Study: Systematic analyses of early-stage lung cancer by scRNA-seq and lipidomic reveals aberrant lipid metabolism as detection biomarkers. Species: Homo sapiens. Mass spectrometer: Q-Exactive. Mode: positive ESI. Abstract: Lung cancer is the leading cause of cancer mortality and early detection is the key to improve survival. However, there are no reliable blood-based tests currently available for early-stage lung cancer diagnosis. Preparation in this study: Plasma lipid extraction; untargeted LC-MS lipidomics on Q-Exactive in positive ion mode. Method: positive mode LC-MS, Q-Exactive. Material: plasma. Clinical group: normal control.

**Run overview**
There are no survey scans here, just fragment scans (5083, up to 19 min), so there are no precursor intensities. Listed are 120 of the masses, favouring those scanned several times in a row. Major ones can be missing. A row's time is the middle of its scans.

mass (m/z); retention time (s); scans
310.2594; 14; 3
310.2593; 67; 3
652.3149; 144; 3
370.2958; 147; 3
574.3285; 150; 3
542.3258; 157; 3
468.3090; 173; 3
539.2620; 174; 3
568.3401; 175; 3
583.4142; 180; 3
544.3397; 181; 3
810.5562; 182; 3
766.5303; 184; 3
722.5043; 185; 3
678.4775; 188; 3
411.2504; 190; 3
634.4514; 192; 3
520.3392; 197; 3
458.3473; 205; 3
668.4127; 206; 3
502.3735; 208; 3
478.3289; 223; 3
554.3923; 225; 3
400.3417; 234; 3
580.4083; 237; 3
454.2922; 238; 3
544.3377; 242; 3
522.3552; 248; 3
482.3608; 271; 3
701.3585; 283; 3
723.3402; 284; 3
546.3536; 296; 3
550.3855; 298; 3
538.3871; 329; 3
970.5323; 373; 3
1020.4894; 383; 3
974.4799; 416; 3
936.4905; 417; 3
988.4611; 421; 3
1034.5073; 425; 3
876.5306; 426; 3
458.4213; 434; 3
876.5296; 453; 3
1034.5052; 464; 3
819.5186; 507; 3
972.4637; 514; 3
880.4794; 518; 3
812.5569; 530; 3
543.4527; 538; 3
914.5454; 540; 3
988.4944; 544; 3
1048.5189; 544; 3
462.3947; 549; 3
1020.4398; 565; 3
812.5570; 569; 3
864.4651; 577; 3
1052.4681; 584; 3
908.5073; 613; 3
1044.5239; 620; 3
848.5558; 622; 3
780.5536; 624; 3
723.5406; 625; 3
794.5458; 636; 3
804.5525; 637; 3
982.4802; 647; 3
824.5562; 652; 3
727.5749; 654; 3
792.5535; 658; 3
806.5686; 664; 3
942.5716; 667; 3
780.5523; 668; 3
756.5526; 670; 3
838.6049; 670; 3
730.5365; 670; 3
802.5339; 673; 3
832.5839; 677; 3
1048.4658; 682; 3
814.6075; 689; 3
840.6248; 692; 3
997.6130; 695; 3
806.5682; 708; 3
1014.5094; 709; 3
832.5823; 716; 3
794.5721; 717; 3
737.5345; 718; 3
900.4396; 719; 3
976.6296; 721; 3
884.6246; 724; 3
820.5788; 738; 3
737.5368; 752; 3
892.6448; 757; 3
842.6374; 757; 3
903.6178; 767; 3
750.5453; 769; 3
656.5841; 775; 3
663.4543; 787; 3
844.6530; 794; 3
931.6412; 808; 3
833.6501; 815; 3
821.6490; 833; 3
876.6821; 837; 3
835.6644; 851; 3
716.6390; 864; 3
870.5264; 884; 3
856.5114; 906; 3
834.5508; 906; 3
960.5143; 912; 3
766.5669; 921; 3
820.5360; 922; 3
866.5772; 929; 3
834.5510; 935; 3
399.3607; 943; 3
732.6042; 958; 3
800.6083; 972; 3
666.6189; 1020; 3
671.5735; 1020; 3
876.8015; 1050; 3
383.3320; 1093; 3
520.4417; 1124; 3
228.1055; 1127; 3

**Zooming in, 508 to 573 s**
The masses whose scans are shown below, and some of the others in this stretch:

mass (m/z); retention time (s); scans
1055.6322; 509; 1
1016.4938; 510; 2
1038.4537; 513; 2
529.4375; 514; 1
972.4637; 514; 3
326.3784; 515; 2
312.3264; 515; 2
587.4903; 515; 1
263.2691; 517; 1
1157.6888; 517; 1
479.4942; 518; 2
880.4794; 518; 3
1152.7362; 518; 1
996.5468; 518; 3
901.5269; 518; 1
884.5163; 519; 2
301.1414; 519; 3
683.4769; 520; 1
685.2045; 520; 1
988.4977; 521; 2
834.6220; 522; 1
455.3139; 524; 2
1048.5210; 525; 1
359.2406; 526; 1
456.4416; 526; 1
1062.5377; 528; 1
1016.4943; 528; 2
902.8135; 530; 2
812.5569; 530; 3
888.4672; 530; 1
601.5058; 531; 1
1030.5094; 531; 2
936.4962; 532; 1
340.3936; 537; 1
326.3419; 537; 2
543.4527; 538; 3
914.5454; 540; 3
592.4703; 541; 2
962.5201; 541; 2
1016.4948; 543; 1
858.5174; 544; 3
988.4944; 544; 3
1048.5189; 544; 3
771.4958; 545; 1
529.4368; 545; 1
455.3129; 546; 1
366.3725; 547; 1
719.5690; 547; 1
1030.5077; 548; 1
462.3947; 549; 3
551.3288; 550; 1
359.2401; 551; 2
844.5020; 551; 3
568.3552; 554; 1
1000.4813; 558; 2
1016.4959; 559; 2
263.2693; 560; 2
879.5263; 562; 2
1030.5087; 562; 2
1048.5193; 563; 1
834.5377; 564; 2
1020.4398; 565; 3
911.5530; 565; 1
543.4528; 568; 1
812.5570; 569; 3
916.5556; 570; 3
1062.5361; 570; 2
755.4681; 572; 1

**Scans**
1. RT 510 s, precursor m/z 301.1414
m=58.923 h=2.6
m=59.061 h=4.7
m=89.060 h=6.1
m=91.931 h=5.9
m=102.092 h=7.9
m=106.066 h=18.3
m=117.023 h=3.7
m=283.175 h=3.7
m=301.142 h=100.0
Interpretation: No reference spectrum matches. No formula scored well. By mass alone: 106.066 C7H8N+, 89.060 C4H9O2+, 59.061 C2H7N2+.

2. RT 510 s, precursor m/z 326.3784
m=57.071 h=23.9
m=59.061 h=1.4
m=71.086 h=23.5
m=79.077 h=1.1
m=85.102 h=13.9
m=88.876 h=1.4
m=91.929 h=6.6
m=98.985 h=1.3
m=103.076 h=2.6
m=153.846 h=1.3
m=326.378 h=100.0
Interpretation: Ion formula C22H48N+; adduct and structure open. Confidence 0.95. Class: Organonitrogen compounds.
Peak assignments: 326.378 = C22H48N+ (precursor); 85.102 = C6H13+; 71.086 = C5H11+; 57.071 = C4H9+

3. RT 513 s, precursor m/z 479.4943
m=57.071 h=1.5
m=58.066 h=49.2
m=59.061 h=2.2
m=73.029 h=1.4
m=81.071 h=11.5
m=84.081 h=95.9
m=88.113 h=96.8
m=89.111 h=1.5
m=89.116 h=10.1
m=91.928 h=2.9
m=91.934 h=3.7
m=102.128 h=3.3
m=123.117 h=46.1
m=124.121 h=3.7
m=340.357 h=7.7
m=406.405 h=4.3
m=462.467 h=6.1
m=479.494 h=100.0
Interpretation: Ion C31H63N2O+, likely [M+H]+ of C31H62N2O; structure open. Confidence 0.79.
Peak assignments: 479.494 = C31H63N2O+ (precursor); 462.467 = C31H60NO+ loss of NH3; 406.405 = C27H52NO+ loss of C4H11N; 340.357 = C22H46NO+ loss of C9H17N; 123.117 = C9H15+; 88.113 = C5H14N+; 84.081 = C5H10N+; 81.071 = C6H9+; 58.066 = C3H8N+
Chance of each structure for C31H62N2O [M+H]+: CCCCCCCCCCCCCCCCCCCCCC(=O)NC1CC(C)(C)NC(C)(C)C1 (in silico), p=20%; other, p=80%

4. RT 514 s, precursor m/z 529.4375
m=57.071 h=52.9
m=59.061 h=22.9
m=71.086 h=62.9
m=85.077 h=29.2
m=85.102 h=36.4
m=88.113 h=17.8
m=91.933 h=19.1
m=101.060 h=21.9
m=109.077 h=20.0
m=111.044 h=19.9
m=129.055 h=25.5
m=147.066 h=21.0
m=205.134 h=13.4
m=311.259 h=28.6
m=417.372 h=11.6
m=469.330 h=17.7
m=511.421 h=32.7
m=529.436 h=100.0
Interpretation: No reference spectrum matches. Formula candidates: C33H57N2O3+ 0.20. By mass alone: 109.077 C6H9N2+, 88.113 C5H14N+, 85.102 C6H13+, 85.077 C4H9N2+, 71.086 C5H11+, 59.061 C2H7N2+, 57.071 C4H9+.

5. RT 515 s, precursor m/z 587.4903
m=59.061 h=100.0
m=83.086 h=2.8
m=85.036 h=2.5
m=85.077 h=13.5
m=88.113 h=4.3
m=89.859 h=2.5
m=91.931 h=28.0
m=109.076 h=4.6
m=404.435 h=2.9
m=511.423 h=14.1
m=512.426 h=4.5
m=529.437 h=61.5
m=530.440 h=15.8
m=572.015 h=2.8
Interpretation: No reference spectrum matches. Formula candidates: C35H63N4O3+ 0.09. By mass alone: 85.077 C4H9N2+, 59.061 C2H7N2+.

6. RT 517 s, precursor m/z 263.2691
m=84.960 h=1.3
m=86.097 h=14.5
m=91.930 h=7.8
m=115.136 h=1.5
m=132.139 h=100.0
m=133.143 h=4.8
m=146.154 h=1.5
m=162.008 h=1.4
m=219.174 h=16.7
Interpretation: Tentative composition C14H35N2O2+. Confidence 0.78.
Peak assignments: 132.139 = C7H18NO+ loss of C7H17NO; 86.097 = C5H12N+

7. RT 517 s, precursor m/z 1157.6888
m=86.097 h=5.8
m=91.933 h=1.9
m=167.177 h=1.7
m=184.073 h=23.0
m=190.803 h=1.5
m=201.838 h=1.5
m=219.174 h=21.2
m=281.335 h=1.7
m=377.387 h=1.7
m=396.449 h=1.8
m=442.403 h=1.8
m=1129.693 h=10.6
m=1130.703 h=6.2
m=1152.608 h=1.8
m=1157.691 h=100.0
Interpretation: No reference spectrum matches. No formula scored well. Losses from the precursor: CO to 1129.693. By mass alone: 86.097 C5H12N+.

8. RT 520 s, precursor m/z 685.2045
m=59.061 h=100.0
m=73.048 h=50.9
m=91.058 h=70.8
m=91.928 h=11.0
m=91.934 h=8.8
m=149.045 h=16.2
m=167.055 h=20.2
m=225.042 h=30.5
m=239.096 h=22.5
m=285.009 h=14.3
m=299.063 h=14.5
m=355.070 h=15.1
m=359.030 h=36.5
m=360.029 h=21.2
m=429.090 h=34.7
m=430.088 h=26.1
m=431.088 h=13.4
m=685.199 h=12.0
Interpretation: Reads as siloxane background ion. Confidence 0.95.

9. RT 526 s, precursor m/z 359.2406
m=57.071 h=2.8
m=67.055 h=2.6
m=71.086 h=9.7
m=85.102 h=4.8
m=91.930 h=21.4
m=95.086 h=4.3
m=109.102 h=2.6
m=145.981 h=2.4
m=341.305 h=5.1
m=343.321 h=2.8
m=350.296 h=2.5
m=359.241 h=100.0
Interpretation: Ion formula C17H36NaO6+; adduct and structure open. Another ion of the same compound would help confirm this.

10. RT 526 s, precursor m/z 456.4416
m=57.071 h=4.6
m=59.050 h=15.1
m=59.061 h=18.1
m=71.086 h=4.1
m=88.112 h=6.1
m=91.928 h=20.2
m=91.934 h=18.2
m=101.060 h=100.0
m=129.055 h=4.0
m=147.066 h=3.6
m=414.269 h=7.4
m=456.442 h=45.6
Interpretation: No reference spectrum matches. Formula candidates: C28H58NO3+ 0.31. By mass alone: 88.112 C5H14N+, 59.061 C2H7N2+, 59.050 C3H7O+.

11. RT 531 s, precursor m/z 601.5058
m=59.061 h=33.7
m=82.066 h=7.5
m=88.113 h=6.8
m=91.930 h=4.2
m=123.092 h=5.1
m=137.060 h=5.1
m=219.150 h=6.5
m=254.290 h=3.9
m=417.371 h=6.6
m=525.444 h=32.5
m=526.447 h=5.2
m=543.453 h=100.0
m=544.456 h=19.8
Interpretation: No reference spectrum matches. No formula scored well. By mass alone: 123.092 C7H11N2+, 88.113 C5H14N+, 82.066 C5H8N+, 59.061 C2H7N2+.

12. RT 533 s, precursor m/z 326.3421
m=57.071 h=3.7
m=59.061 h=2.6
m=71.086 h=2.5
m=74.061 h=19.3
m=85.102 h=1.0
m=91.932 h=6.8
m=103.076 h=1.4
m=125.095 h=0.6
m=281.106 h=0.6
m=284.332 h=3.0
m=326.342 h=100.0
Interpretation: Ion C21H44NO+, likely [M+H]+ of C21H43NO; structure open. Confidence 0.95.
Peak assignments: 326.342 = C21H44NO+ (precursor); 284.332 = C19H42N+ loss of C2H2O; 85.102 = C6H13+; 74.061 = C3H8NO+; 71.086 = C5H11+; 57.071 = C4H9+
Chance of each structure for C21H43NO [M+H]+: N-methyl-N-octadecylacetamide, CCCCCCCCCCCCCCCCCCN(C)C(C)=O, p=48%; other, p=52%

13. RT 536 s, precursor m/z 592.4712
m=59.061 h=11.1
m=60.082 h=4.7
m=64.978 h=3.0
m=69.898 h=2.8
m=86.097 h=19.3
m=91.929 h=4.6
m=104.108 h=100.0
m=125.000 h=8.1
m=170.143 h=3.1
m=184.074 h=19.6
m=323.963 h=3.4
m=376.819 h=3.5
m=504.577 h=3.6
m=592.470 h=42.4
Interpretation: Lipid LPC O-24:1 (C32H66NO6P, [M+H]+); chains and positions are not fixed. Confidence 0.94.
Peak assignments: 592.470 = C32H67NO6P+ (precursor); 125.000 = C2H6O4P+; 104.108 = C5H14NO+; 86.097 = C5H12N+; 60.082 = C3H10N+

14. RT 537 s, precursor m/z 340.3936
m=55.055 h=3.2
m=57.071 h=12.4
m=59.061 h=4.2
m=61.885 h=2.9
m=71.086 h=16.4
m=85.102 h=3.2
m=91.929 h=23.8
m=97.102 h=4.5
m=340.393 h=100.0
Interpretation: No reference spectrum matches. No formula scored well. By mass alone: 97.102 C7H13+, 85.102 C6H13+, 71.086 C5H11+, 59.061 C2H7N2+, 57.071 C4H9+, 55.055 C4H7+.

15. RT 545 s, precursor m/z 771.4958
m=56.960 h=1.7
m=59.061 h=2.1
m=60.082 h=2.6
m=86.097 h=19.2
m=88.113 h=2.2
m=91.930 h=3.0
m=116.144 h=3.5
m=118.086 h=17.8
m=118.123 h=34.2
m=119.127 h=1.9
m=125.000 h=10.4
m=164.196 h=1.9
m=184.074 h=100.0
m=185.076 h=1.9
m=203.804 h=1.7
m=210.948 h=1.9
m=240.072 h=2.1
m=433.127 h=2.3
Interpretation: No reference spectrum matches. No formula scored well. By mass alone: 118.123 C6H16NO+, 118.086 C5H12NO2+, 86.097 C5H12N+.

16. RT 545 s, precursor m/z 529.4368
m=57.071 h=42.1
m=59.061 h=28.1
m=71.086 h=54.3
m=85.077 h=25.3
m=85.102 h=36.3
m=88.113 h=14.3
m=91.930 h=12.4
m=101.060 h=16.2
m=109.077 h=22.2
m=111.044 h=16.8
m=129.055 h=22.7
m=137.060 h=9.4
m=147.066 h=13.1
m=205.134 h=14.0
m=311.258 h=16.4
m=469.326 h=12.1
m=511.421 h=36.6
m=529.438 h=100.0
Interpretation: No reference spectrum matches. No formula scored well. By mass alone: 109.077 C6H9N2+, 88.113 C5H14N+, 85.102 C6H13+, 85.077 C4H9N2+, 71.086 C5H11+, 59.061 C2H7N2+, 57.071 C4H9+.

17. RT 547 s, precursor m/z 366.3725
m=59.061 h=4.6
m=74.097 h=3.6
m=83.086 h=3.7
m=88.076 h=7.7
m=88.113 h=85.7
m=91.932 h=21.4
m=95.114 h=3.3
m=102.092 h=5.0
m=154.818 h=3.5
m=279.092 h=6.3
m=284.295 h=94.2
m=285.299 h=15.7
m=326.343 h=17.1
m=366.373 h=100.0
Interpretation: Ion C24H48NO+, likely [M+H]+ of C24H47NO; structure open. Confidence 0.74.
Peak assignments: 366.373 = C24H48NO+ (precursor); 326.343 = C21H44NO+ loss of C3H4; 284.295 = C18H38NO+ loss of C6H10; 102.092 = C5H12NO+; 88.113 = C5H14N+; 88.076 = C4H10NO+

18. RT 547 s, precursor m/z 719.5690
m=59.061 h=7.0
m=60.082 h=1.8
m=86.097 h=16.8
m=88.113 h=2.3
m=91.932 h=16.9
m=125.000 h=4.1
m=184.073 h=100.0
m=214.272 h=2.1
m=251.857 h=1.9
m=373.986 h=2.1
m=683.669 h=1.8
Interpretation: Ion C39H80N2O7P+, likely [M+H]+ of C39H79N2O7P; structure open. Confidence 0.84.
Peak assignments: 125.000 = C2H6O4P+; 86.097 = C5H12N+; 59.061 = C2H7N2+

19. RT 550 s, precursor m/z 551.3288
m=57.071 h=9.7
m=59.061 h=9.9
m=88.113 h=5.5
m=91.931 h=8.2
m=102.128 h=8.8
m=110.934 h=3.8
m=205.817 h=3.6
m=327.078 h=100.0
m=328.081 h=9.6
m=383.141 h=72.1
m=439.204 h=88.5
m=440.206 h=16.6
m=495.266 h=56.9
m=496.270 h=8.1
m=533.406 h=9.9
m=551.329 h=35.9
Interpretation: Tentatively bis(2,4-ditert-butylphenyl) phenyl phosphate, CC(C)(C)c1ccc(OP(=O)(Oc2ccccc2)Oc2ccc(C(C)(C)C)cc2C(C)(C)C)c(C(C)(C)C)c1 (C34H47O4P, [M+H]+). Confidence 0.68. Class: Organic phosphoric acids and derivatives.
Peak assignments: 551.329 = C34H48O4P+ (precursor); 495.266 = C30H40O4P+ loss of C4H8; 439.204 = C26H32O4P+ loss of C8H16; 383.141 = C22H24O4P+ loss of C12H24; 327.078 = C18H16O4P+; 57.071 = C4H9+
Chance of each structure for C34H47O4P [M+H]+: bis(2,4-ditert-butylphenyl) phenyl phosphate, CC(C)(C)c1ccc(OP(=O)(Oc2ccccc2)Oc2ccc(C(C)(C)C)cc2C(C)(C)C)c(C(C)(C)C)c1, p=68%; other, p=32%

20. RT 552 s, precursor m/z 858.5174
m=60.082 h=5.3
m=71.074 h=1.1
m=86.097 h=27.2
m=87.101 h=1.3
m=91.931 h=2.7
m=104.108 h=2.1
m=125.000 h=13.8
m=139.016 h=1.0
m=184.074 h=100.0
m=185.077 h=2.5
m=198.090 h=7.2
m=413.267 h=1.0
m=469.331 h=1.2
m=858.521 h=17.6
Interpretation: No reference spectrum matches. No formula scored well. By mass alone: 86.097 C5H12N+, 60.082 C3H10N+.

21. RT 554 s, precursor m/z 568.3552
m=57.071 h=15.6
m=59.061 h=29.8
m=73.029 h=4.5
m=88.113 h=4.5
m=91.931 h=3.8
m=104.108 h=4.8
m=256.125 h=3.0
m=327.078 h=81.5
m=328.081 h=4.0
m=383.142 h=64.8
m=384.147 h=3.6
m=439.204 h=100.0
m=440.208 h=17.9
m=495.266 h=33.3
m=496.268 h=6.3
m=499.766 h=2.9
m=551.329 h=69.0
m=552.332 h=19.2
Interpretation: Elutes with scan 19, and the two masses fit one molecule, C34H47O4P, as [M+H]+ there and [M+NH4]+ here. The ion is then C34H51NO4P+.
Peak assignments: 551.329 = C34H48O4P+ loss of NH3; 495.266 = C30H40O4P+ loss of C4H11N; 439.204 = C26H32O4P+ loss of C8H19N; 383.142 = C22H24O4P+ loss of C12H27N; 327.078 = C18H16O4P+; 57.071 = C4H9+
Chance of each structure for C34H47O4P [M+NH4]+: bis(2,4-ditert-butylphenyl) phenyl phosphate, CC(C)(C)c1ccc(OP(=O)(Oc2ccccc2)Oc2ccc(C(C)(C)C)cc2C(C)(C)C)c(C(C)(C)C)c1, p=44%; CC(C)(C)c1ccc(OP(=O)(Oc2ccc(C(C)(C)C)cc2)Oc2ccc(C(C)(C)C)cc2C(C)(C)C)cc1 (in silico), p=4%; other, p=52%

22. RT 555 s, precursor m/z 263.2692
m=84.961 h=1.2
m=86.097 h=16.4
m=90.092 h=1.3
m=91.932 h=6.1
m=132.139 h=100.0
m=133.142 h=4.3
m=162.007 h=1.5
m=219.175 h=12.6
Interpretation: Tentative composition C14H35N2O2+. Confidence 0.78.
Peak assignments: 132.139 = C7H18NO+ loss of C7H17NO; 86.097 = C5H12N+

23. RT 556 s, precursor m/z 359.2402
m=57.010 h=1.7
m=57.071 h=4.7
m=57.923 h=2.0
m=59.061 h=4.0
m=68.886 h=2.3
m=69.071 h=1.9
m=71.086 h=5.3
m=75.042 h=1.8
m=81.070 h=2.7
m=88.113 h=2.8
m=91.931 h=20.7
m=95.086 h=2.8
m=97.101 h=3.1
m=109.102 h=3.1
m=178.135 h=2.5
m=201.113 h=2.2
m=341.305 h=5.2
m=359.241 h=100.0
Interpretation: Ion formula C17H36NaO6+; adduct and structure open. Another ion of the same compound would help confirm this.

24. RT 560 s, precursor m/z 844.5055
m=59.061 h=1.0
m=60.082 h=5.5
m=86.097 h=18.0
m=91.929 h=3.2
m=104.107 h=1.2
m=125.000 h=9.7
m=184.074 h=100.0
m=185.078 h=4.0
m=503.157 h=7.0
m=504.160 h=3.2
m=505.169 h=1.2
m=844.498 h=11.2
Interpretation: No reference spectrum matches. No formula scored well. By mass alone: 86.097 C5H12N+, 60.082 C3H10N+.

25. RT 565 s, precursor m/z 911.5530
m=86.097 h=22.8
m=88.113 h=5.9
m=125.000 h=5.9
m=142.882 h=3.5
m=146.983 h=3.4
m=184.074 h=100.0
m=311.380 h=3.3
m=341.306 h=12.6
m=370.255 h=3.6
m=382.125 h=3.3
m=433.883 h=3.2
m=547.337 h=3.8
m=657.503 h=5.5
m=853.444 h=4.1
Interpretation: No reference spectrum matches. No formula scored well. By mass alone: 88.113 C5H14N+, 86.097 C5H12N+.

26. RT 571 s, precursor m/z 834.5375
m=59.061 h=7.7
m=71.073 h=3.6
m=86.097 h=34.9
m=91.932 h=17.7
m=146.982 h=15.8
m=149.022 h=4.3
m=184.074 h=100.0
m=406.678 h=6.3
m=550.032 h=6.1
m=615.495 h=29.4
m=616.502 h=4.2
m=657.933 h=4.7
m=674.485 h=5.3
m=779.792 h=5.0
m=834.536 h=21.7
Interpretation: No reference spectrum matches. No formula scored well. By mass alone: 86.097 C5H12N+, 59.061 C2H7N2+.

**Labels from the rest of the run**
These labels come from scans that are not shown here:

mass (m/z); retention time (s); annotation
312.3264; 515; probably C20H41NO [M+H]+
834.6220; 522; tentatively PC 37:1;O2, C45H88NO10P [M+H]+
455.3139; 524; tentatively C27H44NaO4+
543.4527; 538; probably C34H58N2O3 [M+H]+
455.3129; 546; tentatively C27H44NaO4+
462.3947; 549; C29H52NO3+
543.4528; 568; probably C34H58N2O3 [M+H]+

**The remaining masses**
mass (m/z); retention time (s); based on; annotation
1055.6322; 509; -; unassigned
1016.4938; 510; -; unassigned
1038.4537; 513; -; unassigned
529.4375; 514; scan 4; unassigned
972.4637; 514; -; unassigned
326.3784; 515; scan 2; C22H48N+
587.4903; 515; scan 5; unassigned
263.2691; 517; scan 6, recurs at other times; tentatively C14H35N2O2+ (perhaps background, or a peak's tail)
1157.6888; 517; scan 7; unassigned
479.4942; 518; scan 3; probably C31H62N2O [M+H]+
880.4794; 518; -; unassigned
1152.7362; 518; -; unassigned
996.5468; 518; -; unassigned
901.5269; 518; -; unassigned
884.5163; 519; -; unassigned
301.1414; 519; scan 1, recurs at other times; unassigned (perhaps background, or a peak's tail)
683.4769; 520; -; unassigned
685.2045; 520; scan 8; probably a siloxane background ion
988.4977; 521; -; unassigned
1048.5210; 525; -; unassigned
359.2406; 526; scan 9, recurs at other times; probably C17H36NaO6+ (perhaps background, or a peak's tail)
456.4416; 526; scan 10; unassigned
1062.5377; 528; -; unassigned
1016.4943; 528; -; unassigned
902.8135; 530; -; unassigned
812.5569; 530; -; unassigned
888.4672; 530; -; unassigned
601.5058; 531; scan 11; unassigned
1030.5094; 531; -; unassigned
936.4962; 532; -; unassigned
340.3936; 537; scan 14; unassigned
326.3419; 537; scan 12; probably C21H43NO [M+H]+
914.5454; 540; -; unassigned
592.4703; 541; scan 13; LPC O-24:1, C32H66NO6P [M+H]+
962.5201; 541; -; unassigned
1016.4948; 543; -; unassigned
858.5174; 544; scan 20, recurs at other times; unassigned (perhaps background, or a peak's tail)
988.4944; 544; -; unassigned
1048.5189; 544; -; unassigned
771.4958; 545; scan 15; unassigned
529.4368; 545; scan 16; unassigned
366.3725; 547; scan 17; probably C24H47NO [M+H]+
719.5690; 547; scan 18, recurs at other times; probably C39H79N2O7P [M+H]+ (perhaps background, or a peak's tail)
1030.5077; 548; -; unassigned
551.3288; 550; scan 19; tentatively bis(2,4-ditert-butylphenyl) phenyl phosphate, C34H47O4P [M+H]+, usually a lab contaminant
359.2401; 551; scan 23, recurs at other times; probably C17H36NaO6+ (perhaps background, or a peak's tail)
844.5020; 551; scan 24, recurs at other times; unassigned (perhaps background, or a peak's tail)
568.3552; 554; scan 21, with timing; probably [M+NH4]+ of the molecule that gives 551.3288 (tentatively bis(2,4-ditert-butylphenyl) phenyl phosphate), usually a lab contaminant
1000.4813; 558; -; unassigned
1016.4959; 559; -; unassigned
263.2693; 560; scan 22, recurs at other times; tentatively C14H35N2O2+ (perhaps background, or a peak's tail)
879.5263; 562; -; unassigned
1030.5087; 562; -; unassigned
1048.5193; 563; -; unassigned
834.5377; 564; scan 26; unassigned
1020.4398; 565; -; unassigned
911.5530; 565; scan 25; unassigned
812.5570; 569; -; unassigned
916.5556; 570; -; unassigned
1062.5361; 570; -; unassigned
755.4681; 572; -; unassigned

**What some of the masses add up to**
- At 550 s, 2 masses probably come from one molecule, tentatively bis(2,4-ditert-butylphenyl) phenyl phosphate (C34H47O4P), usually a lab contaminant: 551.3288 [M+H]+ and 568.3552 [M+NH4]+.